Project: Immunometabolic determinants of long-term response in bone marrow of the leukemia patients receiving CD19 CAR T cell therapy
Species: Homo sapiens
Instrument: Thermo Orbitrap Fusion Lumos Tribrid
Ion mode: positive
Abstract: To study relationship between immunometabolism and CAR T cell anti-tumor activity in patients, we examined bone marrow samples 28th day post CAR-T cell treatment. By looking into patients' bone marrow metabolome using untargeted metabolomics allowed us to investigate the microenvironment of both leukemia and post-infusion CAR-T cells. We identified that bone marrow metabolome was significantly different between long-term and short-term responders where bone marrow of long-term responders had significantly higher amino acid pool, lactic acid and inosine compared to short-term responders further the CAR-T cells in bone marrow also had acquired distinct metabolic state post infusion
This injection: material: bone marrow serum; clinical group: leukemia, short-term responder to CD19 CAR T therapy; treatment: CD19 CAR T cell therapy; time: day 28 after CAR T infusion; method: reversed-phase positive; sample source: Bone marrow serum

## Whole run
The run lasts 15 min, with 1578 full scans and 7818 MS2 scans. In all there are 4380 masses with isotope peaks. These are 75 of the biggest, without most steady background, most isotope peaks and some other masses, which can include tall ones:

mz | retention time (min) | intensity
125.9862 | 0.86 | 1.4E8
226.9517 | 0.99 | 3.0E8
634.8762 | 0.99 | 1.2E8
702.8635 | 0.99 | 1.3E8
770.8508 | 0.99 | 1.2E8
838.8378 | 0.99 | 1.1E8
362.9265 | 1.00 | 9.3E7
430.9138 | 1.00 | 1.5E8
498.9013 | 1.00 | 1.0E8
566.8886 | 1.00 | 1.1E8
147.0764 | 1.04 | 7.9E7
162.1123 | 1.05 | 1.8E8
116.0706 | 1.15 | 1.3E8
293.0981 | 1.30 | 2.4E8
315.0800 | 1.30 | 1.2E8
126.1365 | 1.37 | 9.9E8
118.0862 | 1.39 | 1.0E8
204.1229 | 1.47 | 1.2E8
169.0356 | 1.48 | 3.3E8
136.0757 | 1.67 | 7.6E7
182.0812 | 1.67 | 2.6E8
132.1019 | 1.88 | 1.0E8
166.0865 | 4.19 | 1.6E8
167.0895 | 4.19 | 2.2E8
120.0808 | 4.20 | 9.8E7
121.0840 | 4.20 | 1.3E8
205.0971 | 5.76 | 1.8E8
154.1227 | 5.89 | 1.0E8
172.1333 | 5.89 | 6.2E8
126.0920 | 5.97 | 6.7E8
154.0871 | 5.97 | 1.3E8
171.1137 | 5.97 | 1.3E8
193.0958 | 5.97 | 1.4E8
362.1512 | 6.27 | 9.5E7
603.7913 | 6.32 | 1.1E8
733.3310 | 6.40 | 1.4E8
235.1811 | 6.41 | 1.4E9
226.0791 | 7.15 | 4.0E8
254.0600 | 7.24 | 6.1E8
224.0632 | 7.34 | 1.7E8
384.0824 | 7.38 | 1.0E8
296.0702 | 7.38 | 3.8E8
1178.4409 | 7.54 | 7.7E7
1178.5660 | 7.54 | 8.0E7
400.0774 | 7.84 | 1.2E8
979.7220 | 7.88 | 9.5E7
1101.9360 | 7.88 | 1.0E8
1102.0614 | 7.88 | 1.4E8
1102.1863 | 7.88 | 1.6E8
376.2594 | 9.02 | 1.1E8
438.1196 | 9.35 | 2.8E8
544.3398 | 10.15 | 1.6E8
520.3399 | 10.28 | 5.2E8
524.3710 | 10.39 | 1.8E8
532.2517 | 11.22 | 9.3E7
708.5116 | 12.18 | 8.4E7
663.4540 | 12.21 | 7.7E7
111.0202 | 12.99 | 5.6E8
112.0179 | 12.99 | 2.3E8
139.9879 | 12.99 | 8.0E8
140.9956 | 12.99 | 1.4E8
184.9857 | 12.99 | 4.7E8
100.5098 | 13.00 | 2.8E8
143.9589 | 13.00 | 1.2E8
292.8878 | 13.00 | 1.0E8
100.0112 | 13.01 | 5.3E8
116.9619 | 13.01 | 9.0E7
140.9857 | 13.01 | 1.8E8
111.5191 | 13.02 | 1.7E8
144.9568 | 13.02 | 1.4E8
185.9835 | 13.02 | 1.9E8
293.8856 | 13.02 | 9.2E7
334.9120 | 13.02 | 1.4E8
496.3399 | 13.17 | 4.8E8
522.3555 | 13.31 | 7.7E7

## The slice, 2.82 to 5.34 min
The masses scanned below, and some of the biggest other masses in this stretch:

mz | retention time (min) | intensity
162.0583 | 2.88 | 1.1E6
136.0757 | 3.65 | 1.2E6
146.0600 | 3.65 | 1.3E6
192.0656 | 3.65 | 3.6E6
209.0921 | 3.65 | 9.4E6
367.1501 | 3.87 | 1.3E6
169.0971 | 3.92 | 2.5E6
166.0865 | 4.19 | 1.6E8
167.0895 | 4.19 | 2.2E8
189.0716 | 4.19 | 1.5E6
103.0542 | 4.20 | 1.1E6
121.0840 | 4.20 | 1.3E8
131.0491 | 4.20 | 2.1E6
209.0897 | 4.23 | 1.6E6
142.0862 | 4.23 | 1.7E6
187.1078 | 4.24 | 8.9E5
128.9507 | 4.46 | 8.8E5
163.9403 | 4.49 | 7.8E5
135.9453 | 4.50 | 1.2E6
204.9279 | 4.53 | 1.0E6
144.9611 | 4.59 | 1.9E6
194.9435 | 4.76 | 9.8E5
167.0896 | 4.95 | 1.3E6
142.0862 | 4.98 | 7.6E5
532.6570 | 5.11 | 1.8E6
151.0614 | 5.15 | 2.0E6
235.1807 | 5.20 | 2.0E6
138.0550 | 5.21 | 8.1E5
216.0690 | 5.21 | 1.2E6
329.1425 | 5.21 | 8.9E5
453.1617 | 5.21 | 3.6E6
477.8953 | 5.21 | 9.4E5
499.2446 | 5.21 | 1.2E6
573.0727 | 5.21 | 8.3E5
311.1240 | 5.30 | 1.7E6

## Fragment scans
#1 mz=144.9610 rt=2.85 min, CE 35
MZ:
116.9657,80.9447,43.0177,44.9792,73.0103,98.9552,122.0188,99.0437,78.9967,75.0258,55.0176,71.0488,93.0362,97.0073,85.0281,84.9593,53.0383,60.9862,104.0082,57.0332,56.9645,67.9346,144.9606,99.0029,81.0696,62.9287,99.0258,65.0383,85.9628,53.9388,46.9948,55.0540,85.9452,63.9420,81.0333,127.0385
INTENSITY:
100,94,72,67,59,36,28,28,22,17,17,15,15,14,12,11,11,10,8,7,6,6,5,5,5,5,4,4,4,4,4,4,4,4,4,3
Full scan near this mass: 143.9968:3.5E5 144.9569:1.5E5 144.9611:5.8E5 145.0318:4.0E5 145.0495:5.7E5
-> Losses from the precursor: CO to 116.9657, CH2O2 to 98.9552, CH2O2 + H2O to 80.9447. No formula scored well. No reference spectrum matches. The spectrum may be mixed.

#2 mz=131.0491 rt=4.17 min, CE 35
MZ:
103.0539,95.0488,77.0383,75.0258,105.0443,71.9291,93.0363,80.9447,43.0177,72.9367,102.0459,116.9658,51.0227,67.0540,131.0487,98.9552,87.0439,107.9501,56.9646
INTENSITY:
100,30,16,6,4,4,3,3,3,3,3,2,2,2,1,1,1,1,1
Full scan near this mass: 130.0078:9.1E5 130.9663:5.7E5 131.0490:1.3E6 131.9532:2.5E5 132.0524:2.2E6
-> Losses from the precursor: CO to 103.0539. No formula scored well. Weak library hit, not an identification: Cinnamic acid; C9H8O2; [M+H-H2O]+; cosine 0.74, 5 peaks.

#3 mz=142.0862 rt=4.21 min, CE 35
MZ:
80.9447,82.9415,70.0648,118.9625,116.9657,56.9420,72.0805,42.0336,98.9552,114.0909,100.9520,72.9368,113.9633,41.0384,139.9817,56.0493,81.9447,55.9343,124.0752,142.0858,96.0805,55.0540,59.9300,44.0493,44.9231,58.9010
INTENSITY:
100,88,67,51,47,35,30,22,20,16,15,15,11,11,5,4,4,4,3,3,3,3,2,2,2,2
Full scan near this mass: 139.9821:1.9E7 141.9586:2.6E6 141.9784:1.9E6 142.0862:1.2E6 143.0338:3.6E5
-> Composition C7H12NO2+; not identified further. Much of the strong signal is not assigned to this ion. The spectrum may be mixed.

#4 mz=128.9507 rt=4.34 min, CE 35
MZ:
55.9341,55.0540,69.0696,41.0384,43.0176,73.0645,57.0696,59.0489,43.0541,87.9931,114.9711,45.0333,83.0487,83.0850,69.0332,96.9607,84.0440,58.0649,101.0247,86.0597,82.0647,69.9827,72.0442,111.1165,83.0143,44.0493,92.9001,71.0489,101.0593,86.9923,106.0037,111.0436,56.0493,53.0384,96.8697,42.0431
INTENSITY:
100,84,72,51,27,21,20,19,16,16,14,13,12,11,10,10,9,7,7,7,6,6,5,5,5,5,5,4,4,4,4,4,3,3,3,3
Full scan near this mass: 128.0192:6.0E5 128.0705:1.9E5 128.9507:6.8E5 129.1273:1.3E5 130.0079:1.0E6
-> Best ion formula, uncertain: C2H3Cl2O2+. The call may need more than this one scan. Much of the strong signal is not assigned to this ion.

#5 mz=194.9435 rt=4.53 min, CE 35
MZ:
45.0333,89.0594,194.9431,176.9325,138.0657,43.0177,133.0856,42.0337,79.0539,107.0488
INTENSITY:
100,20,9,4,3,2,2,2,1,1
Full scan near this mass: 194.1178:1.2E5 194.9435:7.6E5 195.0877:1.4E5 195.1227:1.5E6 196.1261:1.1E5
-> Tentative formulas, best first: C6H5Cl2OS+ 0.10. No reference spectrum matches. The spectrum may be mixed.

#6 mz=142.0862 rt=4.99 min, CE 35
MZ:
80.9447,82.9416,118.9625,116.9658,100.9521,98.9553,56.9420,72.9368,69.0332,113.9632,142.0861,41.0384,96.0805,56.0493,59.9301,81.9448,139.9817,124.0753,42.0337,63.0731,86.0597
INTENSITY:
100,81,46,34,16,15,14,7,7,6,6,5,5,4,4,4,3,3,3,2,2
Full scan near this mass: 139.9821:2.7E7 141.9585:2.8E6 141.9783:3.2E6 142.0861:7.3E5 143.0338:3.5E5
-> Best ion formula, uncertain: C7H12NO2+. The call may need more than this one scan. Much of the strong signal is not assigned to this ion. The spectrum may be mixed.

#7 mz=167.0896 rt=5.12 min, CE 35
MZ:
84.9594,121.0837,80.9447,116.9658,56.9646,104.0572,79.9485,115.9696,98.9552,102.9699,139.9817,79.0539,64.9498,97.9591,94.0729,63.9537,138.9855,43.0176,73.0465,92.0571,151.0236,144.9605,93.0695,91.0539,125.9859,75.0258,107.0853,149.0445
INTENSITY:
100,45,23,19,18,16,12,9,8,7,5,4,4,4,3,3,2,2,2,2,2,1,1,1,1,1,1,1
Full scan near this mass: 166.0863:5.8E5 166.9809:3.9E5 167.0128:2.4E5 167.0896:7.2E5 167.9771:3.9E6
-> Composition C9H12NO2+; not identified further. What was isolated is the M+1 isotope of that ion. The spectrum may be mixed.

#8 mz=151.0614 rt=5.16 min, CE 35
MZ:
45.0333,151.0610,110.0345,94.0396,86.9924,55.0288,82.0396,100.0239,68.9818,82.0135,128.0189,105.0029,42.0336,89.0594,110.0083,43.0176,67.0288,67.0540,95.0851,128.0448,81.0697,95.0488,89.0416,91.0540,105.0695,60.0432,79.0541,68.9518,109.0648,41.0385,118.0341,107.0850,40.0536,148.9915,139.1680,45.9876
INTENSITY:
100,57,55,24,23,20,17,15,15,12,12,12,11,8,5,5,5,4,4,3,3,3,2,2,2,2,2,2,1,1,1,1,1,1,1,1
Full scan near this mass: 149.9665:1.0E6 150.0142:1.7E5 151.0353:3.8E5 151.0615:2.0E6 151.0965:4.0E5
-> Composition C6H7N4O+; not identified further. (p = 1.00).
Annotated peaks:
- 42.0336: C2H4N+
- 43.0176: C2H3O+
- 45.0333: C2H5O+
- 55.0288: C2H3N2+ loss of C4H4N2O
- 67.0288: C3H3N2+ loss of C3H4N2O
- 82.0396: C3H4N3+ loss of C3H3NO
- 94.0396: C4H4N3+ loss of C2H3NO
- 110.0345: C4H4N3O+ loss of C2H3N
- 151.0610: C6H7N4O+ (precursor)

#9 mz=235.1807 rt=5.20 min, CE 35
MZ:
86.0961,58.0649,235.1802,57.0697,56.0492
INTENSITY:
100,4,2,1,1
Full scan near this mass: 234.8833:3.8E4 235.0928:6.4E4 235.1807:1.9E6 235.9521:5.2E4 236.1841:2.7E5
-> C14H23N2O+; most likely C14H22N2O as [M+H]+. No structure assigned. (p = 0.99).
Annotated peaks:
- 58.0649: C3H8N+
- 86.0961: C5H12N+
- 235.1802: C14H23N2O+ (precursor)

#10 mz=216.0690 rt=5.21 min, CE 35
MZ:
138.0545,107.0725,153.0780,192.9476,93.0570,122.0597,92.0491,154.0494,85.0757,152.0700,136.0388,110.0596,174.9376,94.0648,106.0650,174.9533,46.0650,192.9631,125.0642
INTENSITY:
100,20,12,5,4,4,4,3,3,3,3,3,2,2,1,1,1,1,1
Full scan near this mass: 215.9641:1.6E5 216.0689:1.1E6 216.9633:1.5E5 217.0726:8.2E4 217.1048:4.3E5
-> C9H14NO3S+; most likely C9H13NO3S as [M+H]+. No structure assigned. (p = 0.95). Class: Pyridines and derivatives.
Annotated peaks:
- 107.0725: C7H9N+•
- 122.0597: C7H8NO+ loss of C2H6O2S
- 138.0545: C7H8NO2+ loss of C2H6OS
- 153.0780: C8H11NO2+•
Possible structures for C9H13NO3S [M+H]+ (probability):
- 3,4-dimethoxy-2-(methylsulfinylmethyl)pyridine, COc1ccnc(CS(C)=O)c1OC: 0.36
- none of these: 0.64

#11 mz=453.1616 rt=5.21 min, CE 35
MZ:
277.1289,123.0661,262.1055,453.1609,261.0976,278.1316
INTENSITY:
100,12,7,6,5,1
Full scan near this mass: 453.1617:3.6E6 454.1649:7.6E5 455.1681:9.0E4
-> C19H25N4O9+; most likely C19H24N4O9 as [M+H]+. No structure assigned. (p = 0.91). Class: Organooxygen compounds.
Annotated peaks:
- 123.0661: C5H7N4+
- 261.0976: C12H13N4O3+
- 277.1289: C13H17N4O3+
- 453.1609: C19H25N4O9+ (precursor)

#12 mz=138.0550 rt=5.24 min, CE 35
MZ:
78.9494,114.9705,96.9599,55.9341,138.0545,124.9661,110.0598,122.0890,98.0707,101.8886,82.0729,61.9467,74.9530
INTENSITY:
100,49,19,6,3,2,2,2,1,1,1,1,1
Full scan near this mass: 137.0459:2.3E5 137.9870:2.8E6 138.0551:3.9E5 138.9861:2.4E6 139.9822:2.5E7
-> Comes out with scan 10, whose fragments include this mass, so it may be a piece formed before the scan. Without that clue: Composition C7H8NO2+; not identified further. May be an in-source fragment. Much of the strong signal is not assigned to this ion. The spectrum may be mixed.

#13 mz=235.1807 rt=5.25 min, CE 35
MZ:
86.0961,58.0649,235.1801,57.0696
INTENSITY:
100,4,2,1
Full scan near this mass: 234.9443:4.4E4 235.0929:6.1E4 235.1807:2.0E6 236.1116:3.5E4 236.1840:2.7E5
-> C14H23N2O+; most likely C14H22N2O as [M+H]+. No structure assigned. (p = 0.99).
Annotated peaks:
- 86.0961: C5H12N+
- 235.1801: C14H23N2O+ (precursor)

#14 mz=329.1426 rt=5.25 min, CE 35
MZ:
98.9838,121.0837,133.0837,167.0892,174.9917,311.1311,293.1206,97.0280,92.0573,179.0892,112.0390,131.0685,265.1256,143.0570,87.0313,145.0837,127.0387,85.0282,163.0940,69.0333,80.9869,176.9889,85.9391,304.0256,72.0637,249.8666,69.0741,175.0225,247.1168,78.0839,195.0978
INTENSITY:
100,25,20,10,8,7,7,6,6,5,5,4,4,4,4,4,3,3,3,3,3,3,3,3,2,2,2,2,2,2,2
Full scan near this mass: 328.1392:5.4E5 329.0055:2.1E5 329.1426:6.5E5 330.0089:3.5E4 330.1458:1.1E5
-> Losses from the precursor: C6H10O5 to 167.0892. No formula scored well. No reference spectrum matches.

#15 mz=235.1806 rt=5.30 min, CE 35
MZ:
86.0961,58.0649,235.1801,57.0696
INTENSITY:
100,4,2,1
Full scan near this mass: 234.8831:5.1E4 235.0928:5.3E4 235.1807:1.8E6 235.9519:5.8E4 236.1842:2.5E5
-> C14H23N2O+; most likely C14H22N2O as [M+H]+. No structure assigned. (p = 0.99).
Annotated peaks:
- 86.0961: C5H12N+
- 235.1801: C14H23N2O+ (precursor)

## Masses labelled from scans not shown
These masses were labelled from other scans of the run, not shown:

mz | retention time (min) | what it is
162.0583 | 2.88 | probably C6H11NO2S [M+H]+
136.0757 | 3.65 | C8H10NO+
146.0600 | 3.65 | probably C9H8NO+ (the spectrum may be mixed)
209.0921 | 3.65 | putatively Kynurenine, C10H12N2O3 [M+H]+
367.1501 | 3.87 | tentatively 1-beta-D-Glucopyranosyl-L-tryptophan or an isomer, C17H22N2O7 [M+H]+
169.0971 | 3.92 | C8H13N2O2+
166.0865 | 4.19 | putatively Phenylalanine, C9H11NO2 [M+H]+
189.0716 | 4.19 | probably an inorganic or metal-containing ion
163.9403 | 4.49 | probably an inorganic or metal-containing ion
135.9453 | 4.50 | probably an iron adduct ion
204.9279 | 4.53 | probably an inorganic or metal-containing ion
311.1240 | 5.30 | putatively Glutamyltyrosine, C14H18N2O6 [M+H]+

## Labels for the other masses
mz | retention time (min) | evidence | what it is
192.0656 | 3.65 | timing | probably [M+H-NH3]+ of the molecule that gives 209.0921 (putatively Kynurenine)
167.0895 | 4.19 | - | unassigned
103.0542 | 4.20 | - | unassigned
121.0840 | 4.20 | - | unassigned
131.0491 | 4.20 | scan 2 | unassigned
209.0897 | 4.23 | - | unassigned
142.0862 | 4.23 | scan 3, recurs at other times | probably C7H12NO2+ (the spectrum may be mixed) (perhaps background, or a peak's tail)
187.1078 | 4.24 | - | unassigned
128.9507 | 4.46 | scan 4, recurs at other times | tentatively C2H3Cl2O2+ (the spectrum may be mixed) (perhaps background, or a peak's tail)
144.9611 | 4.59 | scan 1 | unassigned
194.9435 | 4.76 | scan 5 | unassigned
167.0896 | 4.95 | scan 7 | perhaps an isotope peak of C9H12NO2+
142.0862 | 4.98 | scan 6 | tentatively C7H12NO2+ (the spectrum may be mixed)
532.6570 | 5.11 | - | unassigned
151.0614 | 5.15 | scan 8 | C6H7N4O+
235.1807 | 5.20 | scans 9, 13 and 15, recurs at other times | probably C14H22N2O [M+H]+ (perhaps background, or a peak's tail)
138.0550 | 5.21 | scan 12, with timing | C7H8NO2+, probably an in-source fragment of the molecule that gives 216.0690 (C9H13NO3S)
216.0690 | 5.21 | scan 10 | probably C9H13NO3S [M+H]+
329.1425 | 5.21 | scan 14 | unassigned
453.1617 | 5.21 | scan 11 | probably C19H24N4O9 [M+H]+
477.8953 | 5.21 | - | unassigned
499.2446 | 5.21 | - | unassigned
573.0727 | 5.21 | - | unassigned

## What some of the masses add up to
- At 3.65 min, 2 masses probably come from one molecule, putatively Kynurenine (C10H12N2O3): 209.0921 [M+H]+ and 192.0656 [M+H-NH3]+.
- At 5.21 min, 2 masses probably come from one molecule, C9H13NO3S: 216.0690 [M+H]+ and 138.0550 fragment.